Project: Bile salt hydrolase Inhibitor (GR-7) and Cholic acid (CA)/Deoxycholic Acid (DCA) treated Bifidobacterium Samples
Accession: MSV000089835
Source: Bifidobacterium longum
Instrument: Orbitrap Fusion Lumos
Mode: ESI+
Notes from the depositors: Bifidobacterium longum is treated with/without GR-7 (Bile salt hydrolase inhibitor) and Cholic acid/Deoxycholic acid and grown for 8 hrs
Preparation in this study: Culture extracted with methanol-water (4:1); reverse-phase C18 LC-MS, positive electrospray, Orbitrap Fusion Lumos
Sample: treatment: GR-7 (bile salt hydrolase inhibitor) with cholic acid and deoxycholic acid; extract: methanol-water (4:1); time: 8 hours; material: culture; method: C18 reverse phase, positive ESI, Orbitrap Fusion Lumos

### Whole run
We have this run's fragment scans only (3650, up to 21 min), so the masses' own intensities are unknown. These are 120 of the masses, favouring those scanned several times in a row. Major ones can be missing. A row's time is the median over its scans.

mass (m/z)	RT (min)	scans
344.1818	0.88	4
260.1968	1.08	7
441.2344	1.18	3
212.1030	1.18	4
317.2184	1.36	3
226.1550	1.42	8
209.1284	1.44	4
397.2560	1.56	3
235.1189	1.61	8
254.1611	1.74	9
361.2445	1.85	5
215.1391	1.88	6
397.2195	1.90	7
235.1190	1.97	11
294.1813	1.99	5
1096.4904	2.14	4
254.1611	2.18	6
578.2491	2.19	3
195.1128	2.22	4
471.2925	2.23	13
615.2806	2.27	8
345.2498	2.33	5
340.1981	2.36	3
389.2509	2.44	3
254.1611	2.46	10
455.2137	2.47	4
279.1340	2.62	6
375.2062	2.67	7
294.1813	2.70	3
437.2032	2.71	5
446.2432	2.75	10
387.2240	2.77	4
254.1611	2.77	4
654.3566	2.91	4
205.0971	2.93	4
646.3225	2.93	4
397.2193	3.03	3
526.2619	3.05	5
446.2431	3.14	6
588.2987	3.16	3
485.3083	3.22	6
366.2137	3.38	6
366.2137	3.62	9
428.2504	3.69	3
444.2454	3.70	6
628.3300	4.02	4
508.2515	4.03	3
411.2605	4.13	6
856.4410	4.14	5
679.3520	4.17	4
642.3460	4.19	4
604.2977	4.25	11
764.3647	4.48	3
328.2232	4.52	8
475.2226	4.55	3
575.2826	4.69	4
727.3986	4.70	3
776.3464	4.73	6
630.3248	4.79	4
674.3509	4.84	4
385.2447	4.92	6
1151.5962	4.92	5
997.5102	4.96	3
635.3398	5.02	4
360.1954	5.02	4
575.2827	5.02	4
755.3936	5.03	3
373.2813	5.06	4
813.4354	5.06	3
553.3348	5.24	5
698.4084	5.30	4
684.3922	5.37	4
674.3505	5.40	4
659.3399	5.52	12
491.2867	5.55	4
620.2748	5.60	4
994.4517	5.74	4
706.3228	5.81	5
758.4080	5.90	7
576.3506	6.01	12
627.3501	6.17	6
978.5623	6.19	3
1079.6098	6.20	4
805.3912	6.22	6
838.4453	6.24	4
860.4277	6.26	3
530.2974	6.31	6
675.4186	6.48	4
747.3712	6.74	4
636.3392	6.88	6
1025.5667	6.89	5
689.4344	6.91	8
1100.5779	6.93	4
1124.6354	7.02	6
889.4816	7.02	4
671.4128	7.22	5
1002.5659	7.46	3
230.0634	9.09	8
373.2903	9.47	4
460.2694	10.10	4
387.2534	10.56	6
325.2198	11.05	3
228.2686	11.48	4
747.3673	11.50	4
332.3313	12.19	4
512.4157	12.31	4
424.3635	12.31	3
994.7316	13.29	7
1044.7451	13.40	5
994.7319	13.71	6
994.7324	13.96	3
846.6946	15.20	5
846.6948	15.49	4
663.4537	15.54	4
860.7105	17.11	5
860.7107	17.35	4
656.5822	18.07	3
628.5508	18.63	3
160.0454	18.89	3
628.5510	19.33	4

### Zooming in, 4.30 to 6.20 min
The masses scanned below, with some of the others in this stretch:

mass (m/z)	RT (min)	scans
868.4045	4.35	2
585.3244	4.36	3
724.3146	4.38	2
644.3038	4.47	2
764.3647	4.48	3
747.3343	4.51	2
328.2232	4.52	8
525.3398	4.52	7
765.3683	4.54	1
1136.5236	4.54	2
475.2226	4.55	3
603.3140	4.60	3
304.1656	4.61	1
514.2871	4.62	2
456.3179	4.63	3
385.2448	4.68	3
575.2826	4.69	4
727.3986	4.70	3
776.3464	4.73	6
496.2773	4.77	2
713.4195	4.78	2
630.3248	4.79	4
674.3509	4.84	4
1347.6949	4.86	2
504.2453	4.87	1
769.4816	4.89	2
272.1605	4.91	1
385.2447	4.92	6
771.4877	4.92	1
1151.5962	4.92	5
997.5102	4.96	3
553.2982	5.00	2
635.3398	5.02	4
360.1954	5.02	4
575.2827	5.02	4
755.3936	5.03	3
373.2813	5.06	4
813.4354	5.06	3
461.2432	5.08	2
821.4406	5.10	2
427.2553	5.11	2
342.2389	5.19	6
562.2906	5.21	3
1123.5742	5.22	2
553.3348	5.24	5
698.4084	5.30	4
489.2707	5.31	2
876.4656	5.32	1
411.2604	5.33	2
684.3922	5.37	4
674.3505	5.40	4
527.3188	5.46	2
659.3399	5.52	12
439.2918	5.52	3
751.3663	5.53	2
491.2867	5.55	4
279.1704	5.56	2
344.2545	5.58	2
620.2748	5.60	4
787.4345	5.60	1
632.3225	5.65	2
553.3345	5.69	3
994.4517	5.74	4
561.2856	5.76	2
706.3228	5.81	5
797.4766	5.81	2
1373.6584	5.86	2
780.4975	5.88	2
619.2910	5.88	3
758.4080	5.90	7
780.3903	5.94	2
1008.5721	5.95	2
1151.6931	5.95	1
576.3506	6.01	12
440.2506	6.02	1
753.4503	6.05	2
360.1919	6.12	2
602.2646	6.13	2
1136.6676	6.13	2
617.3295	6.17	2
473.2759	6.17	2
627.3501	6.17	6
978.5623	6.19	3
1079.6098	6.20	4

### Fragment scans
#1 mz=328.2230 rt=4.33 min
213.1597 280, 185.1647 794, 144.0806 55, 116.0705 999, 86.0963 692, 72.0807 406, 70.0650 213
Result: Ion C16H30N3O4+, likely [M+H]+ of C16H29N3O4; structure open. Estimated probability 0.99. Likely class: Carboxylic acids and derivatives.
Ranked candidates for C16H29N3O4 [M+H]+: 10% Ile-Val-Pro, CCC(C)C(N)C(=O)NC(C(=O)N1CCCC1C(=O)O)C(C)C; 8% Val-Ile-Pro, CCC(C)C(NC(=O)C(N)C(C)C)C(=O)N1CCCC1C(=O)O; 6% Leu-Val-Pro, CC(C)CC(N)C(=O)NC(C(=O)N1CCCC1C(=O)O)C(C)C; 4% Val-Leu-Pro, CC(C)CC(NC(=O)C(N)C(C)C)C(=O)N1CCCC1C(=O)O; 72% not listed
Annotated peaks: 213.1597: C11H21N2O2+ (C5H9NO2 lost); 185.1647: C10H21N2O+ (C6H9NO3 lost); 144.0806: C10H10N+; 116.0705: C5H10NO2+; 86.0963: C5H12N+; 72.0807: C4H10N+; 70.0650: C4H8N+

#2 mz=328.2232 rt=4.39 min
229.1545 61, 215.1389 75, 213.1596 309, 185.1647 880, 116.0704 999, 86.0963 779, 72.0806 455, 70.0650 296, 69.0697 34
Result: Ion C16H30N3O4+, likely [M+H]+ of C16H29N3O4; structure open. Estimated probability 0.99.
Ranked candidates for C16H29N3O4 [M+H]+: 10% Ile-Val-Pro, CCC(C)C(N)C(=O)NC(C(=O)N1CCCC1C(=O)O)C(C)C; 8% Val-Ile-Pro, CCC(C)C(NC(=O)C(N)C(C)C)C(=O)N1CCCC1C(=O)O; 6% Leu-Val-Pro, CC(C)CC(N)C(=O)NC(C(=O)N1CCCC1C(=O)O)C(C)C; 4% Val-Leu-Pro, CC(C)CC(NC(=O)C(N)C(C)C)C(=O)N1CCCC1C(=O)O; 72% not listed
Annotated peaks: 229.1545: C11H21N2O3+ (C5H9NO lost); 215.1389: C10H19N2O3+ (C6H11NO lost); 213.1596: C11H21N2O2+ (C5H9NO2 lost); 185.1647: C10H21N2O+ (C6H9NO3 lost); 116.0704: C5H10NO2+; 86.0963: C5H12N+; 72.0806: C4H10N+; 70.0650: C4H8N+

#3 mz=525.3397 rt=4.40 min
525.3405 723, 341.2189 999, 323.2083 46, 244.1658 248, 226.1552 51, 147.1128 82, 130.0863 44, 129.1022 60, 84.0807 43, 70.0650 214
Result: Ion C25H45N6O6+, likely [M+H]+ of C25H44N6O6; structure open. Estimated probability 0.99. Likely class: Polypeptides.
Ranked candidates for C25H44N6O6 [M+H]+: 15% CCC(C)C(NC(=O)C(C)N)C(=O)N1CCCC1C(=O)N1CCCC1C(=O)NC(CCCCN)C(=O)O (in silico); 9% CC(C)CC(NC(=O)C(C)N)C(=O)N1CCCC1C(=O)N1CCCC1C(=O)NC(CCCCN)C(=O)O (in silico); 76% not listed
Annotated peaks: 525.3405: C25H45N6O6+ (precursor); 341.2189: C16H29N4O4+ (C9H16N2O2 lost); 323.2083: C16H27N4O3+; 244.1658: C11H22N3O3+; 226.1552: C11H20N3O2+; 147.1128: C6H15N2O2+; 130.0863: C6H12NO2+; 129.1022: C6H13N2O+; 84.0807: C5H10N+; 70.0650: C4H8N+

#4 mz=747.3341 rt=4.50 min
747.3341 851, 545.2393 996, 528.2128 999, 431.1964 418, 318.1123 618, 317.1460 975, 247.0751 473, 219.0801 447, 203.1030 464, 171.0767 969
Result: Ion C30H51N8O12S+, likely [M+H]+ of C30H50N8O12S; structure open. Estimated probability 0.80.
Annotated peaks: 747.3341: C30H51N8O12S+ (precursor); 528.2128: C22H34N5O8S+; 171.0767: C7H11N2O3+

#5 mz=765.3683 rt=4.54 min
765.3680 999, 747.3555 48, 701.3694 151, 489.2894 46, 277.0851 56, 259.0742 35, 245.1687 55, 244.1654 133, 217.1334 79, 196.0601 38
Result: Ion C35H54N7O10S+, likely [M+H]+ of C35H53N7O10S; structure open. What was isolated is the M+1 isotope of that ion. Estimated probability 0.86.

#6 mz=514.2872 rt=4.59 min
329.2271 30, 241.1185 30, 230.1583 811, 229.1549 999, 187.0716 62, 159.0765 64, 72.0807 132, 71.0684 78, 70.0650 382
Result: Ion C23H40N5O8+, likely [M+H]+ of C23H39N5O8; structure open. Estimated probability 0.95.
Annotated peaks: 229.1549: C11H21N2O3+; 187.0716: C7H11N2O4+; 159.0765: C6H11N2O3+; 72.0807: C4H10N+; 70.0650: C4H8N+

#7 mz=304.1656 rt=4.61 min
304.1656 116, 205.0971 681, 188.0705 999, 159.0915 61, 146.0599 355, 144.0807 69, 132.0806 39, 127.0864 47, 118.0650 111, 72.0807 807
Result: Formula C16H21N3O3, ion [M+H]+. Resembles Val-trp (CC(C)C(N)C(=O)NC(Cc1c[nH]c2ccccc12)C(=O)O) but not peak for peak; possibly an isomer.
Annotated peaks: 304.1656: C16H22N3O3+ (precursor); 205.0971: C11H13N2O2+ (C5H9NO lost); 188.0705: C11H10NO2+ (C5H12N2O lost); 159.0915: C10H11N2+ (C6H11NO3 lost); 146.0599: C9H8NO+ (C7H14N2O2 lost); 144.0807: C10H10N+ (C6H12N2O3 lost); 132.0806: C9H10N+ (C7H12N2O3 lost); 127.0864: C6H11N2O+ (C10H11NO2 lost); 72.0807: C4H10N+

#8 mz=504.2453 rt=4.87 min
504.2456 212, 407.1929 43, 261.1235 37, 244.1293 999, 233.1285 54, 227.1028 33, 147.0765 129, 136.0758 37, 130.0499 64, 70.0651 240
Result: Ion C24H34N5O7+, likely [M+H]+ of C24H33N5O7; structure open. Estimated probability 0.99. Likely class: Polypeptides.
Ranked candidates for C24H33N5O7 [M+H]+: 23% NC(=O)CCC(NC(=O)C1CCCN1C(=O)C(Cc1ccc(O)cc1)NC(=O)C1CCCN1)C(=O)O (in silico); 77% not listed
Annotated peaks: 504.2456: C24H34N5O7+ (precursor); 407.1929: C19H27N4O6+ (C5H7NO lost); 244.1293: C10H18N3O4+; 233.1285: C13H17N2O2+; 147.0765: C5H11N2O3+; 130.0499: C5H8NO3+; 70.0651: C4H8N+

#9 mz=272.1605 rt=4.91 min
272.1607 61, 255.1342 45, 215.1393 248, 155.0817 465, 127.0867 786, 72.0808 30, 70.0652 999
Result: The ion is C12H22N3O4+. Estimated probability 1.00. Likely class: Polypeptides.
Annotated peaks: 272.1607: C12H22N3O4+ (precursor); 255.1342: C12H19N2O4+ (NH3 lost); 215.1393: C10H19N2O3+ (C2H3NO lost); 155.0817: C7H11N2O2+ (C5H11NO2 lost); 127.0867: C6H11N2O+ (C6H11NO3 lost); 70.0652: C4H8N+

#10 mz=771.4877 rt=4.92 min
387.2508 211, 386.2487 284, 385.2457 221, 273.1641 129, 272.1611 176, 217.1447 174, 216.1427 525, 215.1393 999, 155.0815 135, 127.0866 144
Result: Ion formula probably C36H65N8O10+. What was isolated is the M+2 isotope of that ion. Estimated probability 0.71.

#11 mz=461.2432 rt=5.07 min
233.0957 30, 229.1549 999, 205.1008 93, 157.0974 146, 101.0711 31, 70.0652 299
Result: The ion is C20H37N4O6S+. Estimated probability 1.00. Likely class: Carboxylic acids and derivatives.
Annotated peaks: 229.1549: C11H21N2O3+; 157.0974: C7H13N2O2+; 70.0652: C4H8N+

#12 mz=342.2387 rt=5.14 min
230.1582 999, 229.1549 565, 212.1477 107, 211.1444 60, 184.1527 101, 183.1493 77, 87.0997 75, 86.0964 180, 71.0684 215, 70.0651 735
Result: The ion is C17H32N3O4+. Estimated probability 1.00. Likely class: Carboxylic acids and derivatives.
Annotated peaks: 229.1549: C11H21N2O3+ (C6H11NO lost); 211.1444: C11H19N2O2+ (C6H13NO2 lost); 183.1493: C10H19N2O+ (C7H13NO3 lost); 86.0964: C5H12N+; 70.0651: C4H8N+

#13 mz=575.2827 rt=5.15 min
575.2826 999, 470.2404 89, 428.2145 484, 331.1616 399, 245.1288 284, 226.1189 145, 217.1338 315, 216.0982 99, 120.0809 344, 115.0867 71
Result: Likely NC(=O)CCC(NC(=O)C1CCCN1C(=O)C1CCCN1C(=O)C(N)Cc1ccccc1)C(=O)NC(CO)C(=O)O or a close isomer (C27H38N6O8, [M+H]+). Estimated probability 0.78. Likely class: Polypeptides.
Annotated peaks: 575.2826: C27H39N6O8+ (precursor); 470.2404: C24H32N5O5+ (C3H7NO3 lost); 428.2145: C18H30N5O7+ (C9H9NO lost); 331.1616: C13H23N4O6+; 245.1288: C14H17N2O2+; 226.1189: C10H16N3O3+; 217.1338: C13H17N2O+; 216.0982: C8H14N3O4+; 120.0809: C8H10N+; 115.0867: C5H11N2O+

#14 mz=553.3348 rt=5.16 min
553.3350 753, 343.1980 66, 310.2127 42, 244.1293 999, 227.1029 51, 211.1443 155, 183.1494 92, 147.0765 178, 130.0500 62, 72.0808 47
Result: Tentatively CC(C)CC(N)C(=O)N1CCCC1C(=O)NC(C(=O)N1CCCC1C(=O)NC(CCC(N)=O)C(=O)O)C(C)C or a related isomer (C26H44N6O7, [M+H]+). Estimated probability 0.53.
Annotated peaks: 553.3350: C26H45N6O7+ (precursor); 343.1980: C15H27N4O5+; 310.2127: C16H28N3O3+; 244.1293: C10H18N3O4+; 211.1443: C11H19N2O2+; 183.1494: C10H19N2O+; 147.0765: C5H11N2O3+; 130.0500: C5H8NO3+; 72.0808: C4H10N+

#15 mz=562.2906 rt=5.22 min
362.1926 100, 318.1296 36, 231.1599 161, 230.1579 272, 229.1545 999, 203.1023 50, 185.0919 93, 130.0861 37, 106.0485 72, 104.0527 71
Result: Ion C24H44N5O8S+, likely [M+H]+ of C24H43N5O8S; structure open. Estimated probability 0.89.
Annotated peaks: 362.1926: C15H28N3O7+; 229.1545: C11H21N2O3+; 203.1023: C8H15N2O4+; 185.0919: C8H13N2O3+; 104.0527: C4H10NS+

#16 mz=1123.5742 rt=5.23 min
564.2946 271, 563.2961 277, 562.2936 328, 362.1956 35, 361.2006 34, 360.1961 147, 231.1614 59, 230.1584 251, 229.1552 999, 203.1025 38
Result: Ion formula probably C48H87N10O16S2+. A better scan would help confirm this. Estimated probability 0.71.
Annotated peaks: 229.1552: C11H21N2O3+

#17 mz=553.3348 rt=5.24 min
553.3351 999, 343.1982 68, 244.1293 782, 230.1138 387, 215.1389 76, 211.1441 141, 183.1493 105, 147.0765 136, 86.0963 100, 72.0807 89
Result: Ion C26H45N6O7+, likely [M+H]+ of C26H44N6O7; structure open. A better scan would help confirm this. Estimated probability 0.87.
Annotated peaks: 553.3351: C26H45N6O7+ (precursor); 343.1982: C15H27N4O5+; 244.1293: C10H18N3O4+; 230.1138: C9H16N3O4+; 215.1389: C10H19N2O3+; 211.1441: C11H19N2O2+; 183.1493: C10H19N2O+; 147.0765: C5H11N2O3+; 86.0963: C5H12N+; 72.0807: C4H10N+

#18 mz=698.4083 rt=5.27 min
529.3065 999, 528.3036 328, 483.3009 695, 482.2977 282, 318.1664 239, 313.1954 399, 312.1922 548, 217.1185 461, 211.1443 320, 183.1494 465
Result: Ion C32H56N7O10+, likely [M+H]+ of C32H55N7O10; structure open. Estimated probability 0.92. Likely class: Polypeptides. A better scan would help confirm this.
Annotated peaks: 482.2977: C23H40N5O6+; 313.1954: C24H25+; 211.1443: C11H19N2O2+; 183.1494: C10H19N2O+

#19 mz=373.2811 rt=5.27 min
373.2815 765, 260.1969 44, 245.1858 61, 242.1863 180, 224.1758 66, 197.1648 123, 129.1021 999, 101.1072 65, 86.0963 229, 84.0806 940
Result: Tentatively Leu-Lys-Leu, CC(C)CC(N)C(=O)NC(CCCCN)C(=O)NC(CC(C)C)C(=O)O or a related isomer (C18H36N4O4, [M+H]+). Estimated probability 0.52. Likely class: Polypeptides.
Annotated peaks: 373.2815: C18H37N4O4+ (precursor); 260.1969: C12H26N3O3+ (C6H11NO lost); 245.1858: C12H25N2O3+ (C6H12N2O lost); 242.1863: C12H24N3O2+ (C6H13NO2 lost); 224.1758: C12H22N3O+ (C6H15NO3 lost); 197.1648: C11H21N2O+ (C7H16N2O3 lost); 129.1021: C6H13N2O+; 101.1072: C5H13N2+; 86.0963: C5H12N+; 84.0806: C5H10N+

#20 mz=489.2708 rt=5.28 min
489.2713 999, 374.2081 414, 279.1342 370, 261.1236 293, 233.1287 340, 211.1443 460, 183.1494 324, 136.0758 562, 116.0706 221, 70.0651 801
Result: Tentatively CC(C)CC(N)C(=O)N1CCCC1C(=O)NC(Cc1ccc(O)cc1)C(=O)N1CCCC1C(=O)O or a related isomer (C25H36N4O6, [M+H]+). Estimated probability 0.67. Likely class: Polypeptides.
Annotated peaks: 489.2713: C25H37N4O6+ (precursor); 374.2081: C20H28N3O4+ (C5H9NO2 lost); 279.1342: C14H19N2O4+; 261.1236: C14H17N2O3+; 233.1287: C13H17N2O2+; 211.1443: C11H19N2O2+; 183.1494: C10H19N2O+; 136.0758: C8H10NO+; 116.0706: C5H10NO2+; 70.0651: C4H8N+

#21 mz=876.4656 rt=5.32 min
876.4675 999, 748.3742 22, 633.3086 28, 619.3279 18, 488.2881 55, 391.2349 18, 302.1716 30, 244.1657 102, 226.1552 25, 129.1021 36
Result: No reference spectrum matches. No confident formula. Fragments with one fitting formula: 129.1021 C6H13N2O+.

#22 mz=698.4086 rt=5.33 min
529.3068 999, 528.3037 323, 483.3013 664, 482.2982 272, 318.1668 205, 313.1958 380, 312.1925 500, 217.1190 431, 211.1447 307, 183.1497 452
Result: Ion C32H56N7O10+, likely [M+H]+ of C32H55N7O10; structure open. A better scan would help confirm this. Estimated probability 0.92.
Annotated peaks: 483.3013: C20H43N4O9+; 318.1668: C14H20N7O2+; 211.1447: C11H19N2O2+; 183.1497: C10H19N2O+

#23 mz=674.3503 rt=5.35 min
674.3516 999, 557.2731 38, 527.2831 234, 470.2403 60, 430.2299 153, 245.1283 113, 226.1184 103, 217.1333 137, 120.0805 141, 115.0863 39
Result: Likely CC(C)C(NC(=O)C(CO)NC(=O)C(CCC(N)=O)NC(=O)C1CCCN1C(=O)C1CCCN1C(=O)C(N)Cc1ccccc1)C(=O)O or a close isomer (C32H47N7O9, [M+H]+). Estimated probability 0.74. Likely class: Polypeptides.
Annotated peaks: 674.3516: C32H48N7O9+ (precursor); 527.2831: C23H39N6O8+ (C9H9NO lost); 470.2403: C24H32N5O5+; 430.2299: C18H32N5O7+; 245.1283: C14H17N2O2+; 226.1184: C10H16N3O3+; 217.1333: C13H17N2O+; 120.0805: C8H10N+; 115.0863: C5H11N2O+

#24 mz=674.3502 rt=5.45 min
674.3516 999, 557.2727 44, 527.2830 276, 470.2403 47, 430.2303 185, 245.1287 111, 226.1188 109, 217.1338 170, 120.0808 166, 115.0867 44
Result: Likely CC(C)C(NC(=O)C(CO)NC(=O)C(CCC(N)=O)NC(=O)C1CCCN1C(=O)C1CCCN1C(=O)C(N)Cc1ccccc1)C(=O)O or a close isomer (C32H47N7O9, [M+H]+). Estimated probability 0.75. Likely class: Polypeptides.
Annotated peaks: 674.3516: C32H48N7O9+ (precursor); 527.2830: C23H39N6O8+ (C9H9NO lost); 470.2403: C24H32N5O5+; 430.2303: C18H32N5O7+; 245.1287: C14H17N2O2+; 226.1188: C10H16N3O3+; 217.1338: C13H17N2O+; 120.0808: C8H10N+; 115.0867: C5H11N2O+

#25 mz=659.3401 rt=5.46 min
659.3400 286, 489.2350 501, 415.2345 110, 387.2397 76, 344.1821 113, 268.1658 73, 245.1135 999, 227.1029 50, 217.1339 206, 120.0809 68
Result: Likely CC(NC(=O)C(N)C(C)C)C(=O)N1CCCC1C(=O)NC(Cc1ccccc1)C(=O)N1CCCC1C(=O)NC(CCC(=O)O)C(=O)O or a close isomer (C32H46N6O9, [M+H]+). Estimated probability 0.78. Likely class: Carboxylic acids and derivatives.
Annotated peaks: 659.3400: C32H47N6O9+ (precursor); 489.2350: C24H33N4O7+ (C8H14N2O2 lost); 415.2345: C22H31N4O4+; 387.2397: C21H31N4O3+; 344.1821: C15H26N3O6+; 268.1658: C13H22N3O3+; 217.1339: C13H17N2O+; 120.0809: C8H10N+

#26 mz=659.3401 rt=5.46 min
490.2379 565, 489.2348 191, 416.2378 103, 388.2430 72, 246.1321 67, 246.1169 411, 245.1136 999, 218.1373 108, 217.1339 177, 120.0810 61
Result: Likely CC(NC(=O)C(N)C(C)C)C(=O)N1CCCC1C(=O)NC(Cc1ccccc1)C(=O)N1CCCC1C(=O)NC(CCC(=O)O)C(=O)O or a close isomer (C32H46N6O9, [M+H]+). Estimated probability 0.78. Likely class: Carboxylic acids and derivatives.
Annotated peaks: 490.2379: C19H34N6O9+•; 489.2348: C24H33N4O7+ (C8H14N2O2 lost); 217.1339: C13H17N2O+; 120.0810: C8H10N+

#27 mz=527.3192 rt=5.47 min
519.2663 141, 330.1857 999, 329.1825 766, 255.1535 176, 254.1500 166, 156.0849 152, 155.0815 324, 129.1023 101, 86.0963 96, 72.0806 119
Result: Ion C24H43N6O7+, likely [M+H]+ of C24H42N6O7; structure open. Estimated probability 0.93. Likely class: Polypeptides. A better scan would help confirm this.
Ranked candidates for C24H42N6O7 [M+H]+: 20% CC(C)C(N)C(=O)NC(C(=O)N1CCCC1C(=O)NCC(=O)NC(C(=O)NCC(=O)O)C(C)C)C(C)C (in silico); 80% not listed
Annotated peaks: 329.1825: C14H25N4O5+ (C10H18N2O2 lost); 254.1500: C12H20N3O3+; 155.0815: C7H11N2O2+; 129.1023: C6H13N2O+; 86.0963: C5H12N+; 72.0806: C4H10N+

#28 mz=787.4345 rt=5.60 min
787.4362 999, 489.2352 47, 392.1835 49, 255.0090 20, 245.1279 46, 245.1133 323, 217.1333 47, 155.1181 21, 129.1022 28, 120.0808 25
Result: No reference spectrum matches. No confident formula. Fragments with one fitting formula: 155.1181 C8H15N2O+, 129.1022 C6H13N2O+, 120.0808 C8H10N+.

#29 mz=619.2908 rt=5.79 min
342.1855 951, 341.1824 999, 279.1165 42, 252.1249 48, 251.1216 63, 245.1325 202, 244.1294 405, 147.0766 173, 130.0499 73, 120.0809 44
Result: Ion C29H43N6O7S+, likely [M+H]+ of C29H42N6O7S; structure open. Estimated probability 0.90. Likely class: Polypeptides.
Ranked candidates for C29H42N6O7S [M+H]+: 22% CSCCC(N)C(=O)NC(Cc1ccccc1)C(=O)N1CCCC1C(=O)N1CCCC1C(=O)NC(CCC(N)=O)C(=O)O (in silico); 78% not listed
Annotated peaks: 342.1855: C24H24NO+; 341.1824: C15H25N4O5+; 251.1216: C13H19N2OS+; 244.1294: C10H18N3O4+; 147.0766: C5H11N2O3+; 130.0499: C5H8NO3+; 120.0809: C8H10N+

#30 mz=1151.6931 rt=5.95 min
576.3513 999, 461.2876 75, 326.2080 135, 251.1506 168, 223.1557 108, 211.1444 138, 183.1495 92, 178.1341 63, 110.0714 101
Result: The ion is C56H91N14O12+. Much of the strong signal is not assigned to this ion.

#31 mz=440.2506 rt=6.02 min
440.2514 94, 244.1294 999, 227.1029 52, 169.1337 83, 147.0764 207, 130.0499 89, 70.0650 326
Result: Ion C20H34N5O6+, likely [M+H]+ of C20H33N5O6; structure open. Estimated probability 1.00. Likely class: Polypeptides.
Ranked candidates for C20H33N5O6 [M+H]+: 22% CC(C)C(NC(=O)C1CCCN1)C(=O)N1CCCC1C(=O)NC(CCC(N)=O)C(=O)O (in silico); 78% not listed
Annotated peaks: 440.2514: C20H34N5O6+ (precursor); 244.1294: C10H18N3O4+ (C10H16N2O2 lost); 227.1029: C10H15N2O4+; 169.1337: C9H17N2O+; 147.0764: C5H11N2O3+; 130.0499: C5H8NO3+; 70.0650: C4H8N+

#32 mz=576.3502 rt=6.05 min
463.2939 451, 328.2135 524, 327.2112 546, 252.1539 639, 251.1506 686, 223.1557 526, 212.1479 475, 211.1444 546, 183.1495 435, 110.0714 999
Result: Ion C28H46N7O6+, likely [M+H]+ of C28H45N7O6; structure open. Estimated probability 1.00.
Ranked candidates for C28H45N7O6 [M+H]+: 7% CC(C)CC(NC(=O)C1CCCN1C(=O)C(CC(C)C)NC(=O)C(N)Cc1cnc[nH]1)C(=O)N1CCCC1C(=O)O; 3% CC(C)CC(N)C(=O)NC(Cc1cnc[nH]1)C(=O)N1CCCC1C(=O)NC(CC(C)C)C(=O)N1CCCC1C(=O)O (in silico); 90% not listed
Annotated peaks: 328.2135: C18H26N5O+; 251.1506: C12H19N4O2+; 223.1557: C11H19N4O+; 211.1444: C11H19N2O2+; 183.1495: C10H19N2O+; 110.0714: C5H8N3+

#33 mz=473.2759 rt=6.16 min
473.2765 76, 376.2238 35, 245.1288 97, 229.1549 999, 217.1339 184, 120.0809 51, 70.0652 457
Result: Ion C25H37N4O5+, likely [M+H]+ of C25H36N4O5; structure open. Estimated probability 0.94.
Ranked candidates for C25H36N4O5 [M+H]+: 16% CCC(C)C(NC(=O)C1CCCN1C(=O)C(Cc1ccccc1)NC(=O)C1CCCN1)C(=O)O (in silico); 5% CC(C)CC(NC(=O)C1CCCN1C(=O)C(Cc1ccccc1)NC(=O)C1CCCN1)C(=O)O (in silico); 79% not listed
Annotated peaks: 473.2765: C25H37N4O5+ (precursor); 245.1288: C14H17N2O2+; 229.1549: C11H21N2O3+; 217.1339: C13H17N2O+; 120.0809: C8H10N+; 70.0652: C4H8N+

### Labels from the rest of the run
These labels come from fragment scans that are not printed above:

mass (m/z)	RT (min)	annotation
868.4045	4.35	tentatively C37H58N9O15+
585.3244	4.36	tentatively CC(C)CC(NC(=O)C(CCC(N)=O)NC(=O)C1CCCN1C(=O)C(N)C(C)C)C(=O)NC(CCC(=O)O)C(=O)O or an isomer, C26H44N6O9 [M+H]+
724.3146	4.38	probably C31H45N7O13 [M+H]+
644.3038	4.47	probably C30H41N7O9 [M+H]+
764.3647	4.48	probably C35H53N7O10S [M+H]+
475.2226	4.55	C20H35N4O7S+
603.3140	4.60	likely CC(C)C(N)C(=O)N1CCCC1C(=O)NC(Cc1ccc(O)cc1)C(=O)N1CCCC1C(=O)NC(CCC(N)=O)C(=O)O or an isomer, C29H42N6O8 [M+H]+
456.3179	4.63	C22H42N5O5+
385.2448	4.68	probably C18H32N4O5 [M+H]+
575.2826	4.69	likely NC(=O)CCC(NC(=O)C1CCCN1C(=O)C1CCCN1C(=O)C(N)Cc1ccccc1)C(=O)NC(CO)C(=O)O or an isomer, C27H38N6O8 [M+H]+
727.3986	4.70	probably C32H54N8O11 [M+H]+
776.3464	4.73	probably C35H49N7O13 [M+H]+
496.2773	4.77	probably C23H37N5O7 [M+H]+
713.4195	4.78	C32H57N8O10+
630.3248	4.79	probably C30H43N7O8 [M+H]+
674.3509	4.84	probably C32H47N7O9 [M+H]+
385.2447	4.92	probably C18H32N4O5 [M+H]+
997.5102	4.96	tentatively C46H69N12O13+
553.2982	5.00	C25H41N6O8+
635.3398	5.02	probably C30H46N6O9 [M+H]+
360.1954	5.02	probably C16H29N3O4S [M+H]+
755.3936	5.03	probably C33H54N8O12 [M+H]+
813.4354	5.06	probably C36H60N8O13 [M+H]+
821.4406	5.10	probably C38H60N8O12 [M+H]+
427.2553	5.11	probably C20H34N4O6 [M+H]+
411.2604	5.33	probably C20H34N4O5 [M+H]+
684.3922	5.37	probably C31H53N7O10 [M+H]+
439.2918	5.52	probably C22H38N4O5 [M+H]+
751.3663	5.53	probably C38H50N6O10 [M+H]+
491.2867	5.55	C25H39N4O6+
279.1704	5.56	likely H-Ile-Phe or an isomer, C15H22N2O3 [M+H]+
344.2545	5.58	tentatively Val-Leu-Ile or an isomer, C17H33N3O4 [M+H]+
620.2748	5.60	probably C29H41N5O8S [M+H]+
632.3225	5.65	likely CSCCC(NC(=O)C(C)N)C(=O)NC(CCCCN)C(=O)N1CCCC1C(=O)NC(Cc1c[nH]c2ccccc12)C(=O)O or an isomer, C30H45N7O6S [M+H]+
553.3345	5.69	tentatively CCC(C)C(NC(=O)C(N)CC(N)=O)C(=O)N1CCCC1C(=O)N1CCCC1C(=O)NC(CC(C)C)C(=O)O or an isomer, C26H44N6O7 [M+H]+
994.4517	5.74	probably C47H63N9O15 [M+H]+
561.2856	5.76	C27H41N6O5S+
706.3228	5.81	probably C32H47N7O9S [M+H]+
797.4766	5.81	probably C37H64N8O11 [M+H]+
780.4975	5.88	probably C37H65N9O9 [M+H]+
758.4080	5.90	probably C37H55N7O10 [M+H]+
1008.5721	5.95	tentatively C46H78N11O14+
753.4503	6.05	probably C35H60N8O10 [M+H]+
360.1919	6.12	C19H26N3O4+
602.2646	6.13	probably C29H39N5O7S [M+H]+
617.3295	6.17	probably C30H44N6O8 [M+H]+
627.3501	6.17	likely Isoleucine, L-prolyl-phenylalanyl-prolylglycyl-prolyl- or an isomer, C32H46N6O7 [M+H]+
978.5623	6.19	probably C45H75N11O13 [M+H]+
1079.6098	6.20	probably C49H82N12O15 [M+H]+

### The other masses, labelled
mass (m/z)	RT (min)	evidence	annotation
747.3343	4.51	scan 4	probably C30H50N8O12S [M+H]+
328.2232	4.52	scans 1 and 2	probably C16H29N3O4 [M+H]+
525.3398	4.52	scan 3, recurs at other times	probably C25H44N6O6 [M+H]+ (perhaps background, or a peak's tail)
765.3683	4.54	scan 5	perhaps an isotope peak of C35H54N7O10S+
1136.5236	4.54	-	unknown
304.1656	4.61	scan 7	tentatively Val-trp or an isomer, C16H21N3O3 [M+H]+
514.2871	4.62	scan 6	probably C23H39N5O8 [M+H]+
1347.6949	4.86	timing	probably [2M+H]+ of the molecule that gives 674.3509 (C32H47N7O9)
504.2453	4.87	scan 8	probably C24H33N5O7 [M+H]+
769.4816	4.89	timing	probably [2M+H]+ of the molecule that gives 385.2447 (C18H32N4O5)
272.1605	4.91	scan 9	C12H22N3O4+
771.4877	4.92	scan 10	perhaps an isotope peak of C36H65N8O10+
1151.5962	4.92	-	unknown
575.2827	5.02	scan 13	likely NC(=O)CCC(NC(=O)C1CCCN1C(=O)C1CCCN1C(=O)C(N)Cc1ccccc1)C(=O)NC(CO)C(=O)O or an isomer, C27H38N6O8 [M+H]+
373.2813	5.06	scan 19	tentatively Leu-Lys-Leu or an isomer, C18H36N4O4 [M+H]+
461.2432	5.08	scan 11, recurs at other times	C20H37N4O6S+ (perhaps background, or a peak's tail)
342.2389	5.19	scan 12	C17H32N3O4+
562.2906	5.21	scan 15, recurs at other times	probably C24H43N5O8S [M+H]+ (perhaps background, or a peak's tail)
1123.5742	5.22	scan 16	tentatively C48H87N10O16S2+
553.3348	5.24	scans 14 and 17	tentatively CC(C)CC(N)C(=O)N1CCCC1C(=O)NC(C(=O)N1CCCC1C(=O)NC(CCC(N)=O)C(=O)O)C(C)C or an isomer, C26H44N6O7 [M+H]+
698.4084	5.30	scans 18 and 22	probably C32H55N7O10 [M+H]+
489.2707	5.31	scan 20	tentatively CC(C)CC(N)C(=O)N1CCCC1C(=O)NC(Cc1ccc(O)cc1)C(=O)N1CCCC1C(=O)O or an isomer, C25H36N4O6 [M+H]+
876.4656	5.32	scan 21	unknown
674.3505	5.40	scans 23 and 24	likely CC(C)C(NC(=O)C(CO)NC(=O)C(CCC(N)=O)NC(=O)C1CCCN1C(=O)C1CCCN1C(=O)C(N)Cc1ccccc1)C(=O)O or an isomer, C32H47N7O9 [M+H]+
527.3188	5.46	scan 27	probably C24H42N6O7 [M+H]+
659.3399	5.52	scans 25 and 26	likely CC(NC(=O)C(N)C(C)C)C(=O)N1CCCC1C(=O)NC(Cc1ccccc1)C(=O)N1CCCC1C(=O)NC(CCC(=O)O)C(=O)O or an isomer, C32H46N6O9 [M+H]+
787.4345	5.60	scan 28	unknown
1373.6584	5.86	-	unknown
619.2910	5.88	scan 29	probably C29H42N6O7S [M+H]+
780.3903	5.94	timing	probably [M+Na]+ of the molecule that gives 758.4080 (C37H55N7O10)
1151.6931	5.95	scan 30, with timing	probably [2M+H]+ of the molecule that gives 576.3506 (C28H45N7O6)
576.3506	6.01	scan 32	probably C28H45N7O6 [M+H]+
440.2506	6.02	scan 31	probably C20H33N5O6 [M+H]+
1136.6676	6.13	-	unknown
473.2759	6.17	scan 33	probably C25H36N4O5 [M+H]+

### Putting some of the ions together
- At 4.84 min, 2 masses probably come from one molecule, C32H47N7O9: 674.3509 [M+H]+ and 1347.6949 [2M+H]+.
- At 4.92 min, 2 masses probably come from one molecule, C18H32N4O5: 385.2447 [M+H]+ and 769.4816 [2M+H]+.
- At 5.90 min, 2 masses probably come from one molecule, C37H55N7O10: 758.4080 [M+H]+ and 780.3903 [M+Na]+.
- At 6.01 min, 2 masses probably come from one molecule, C28H45N7O6: 576.3506 [M+H]+ and 1151.6931 [2M+H]+.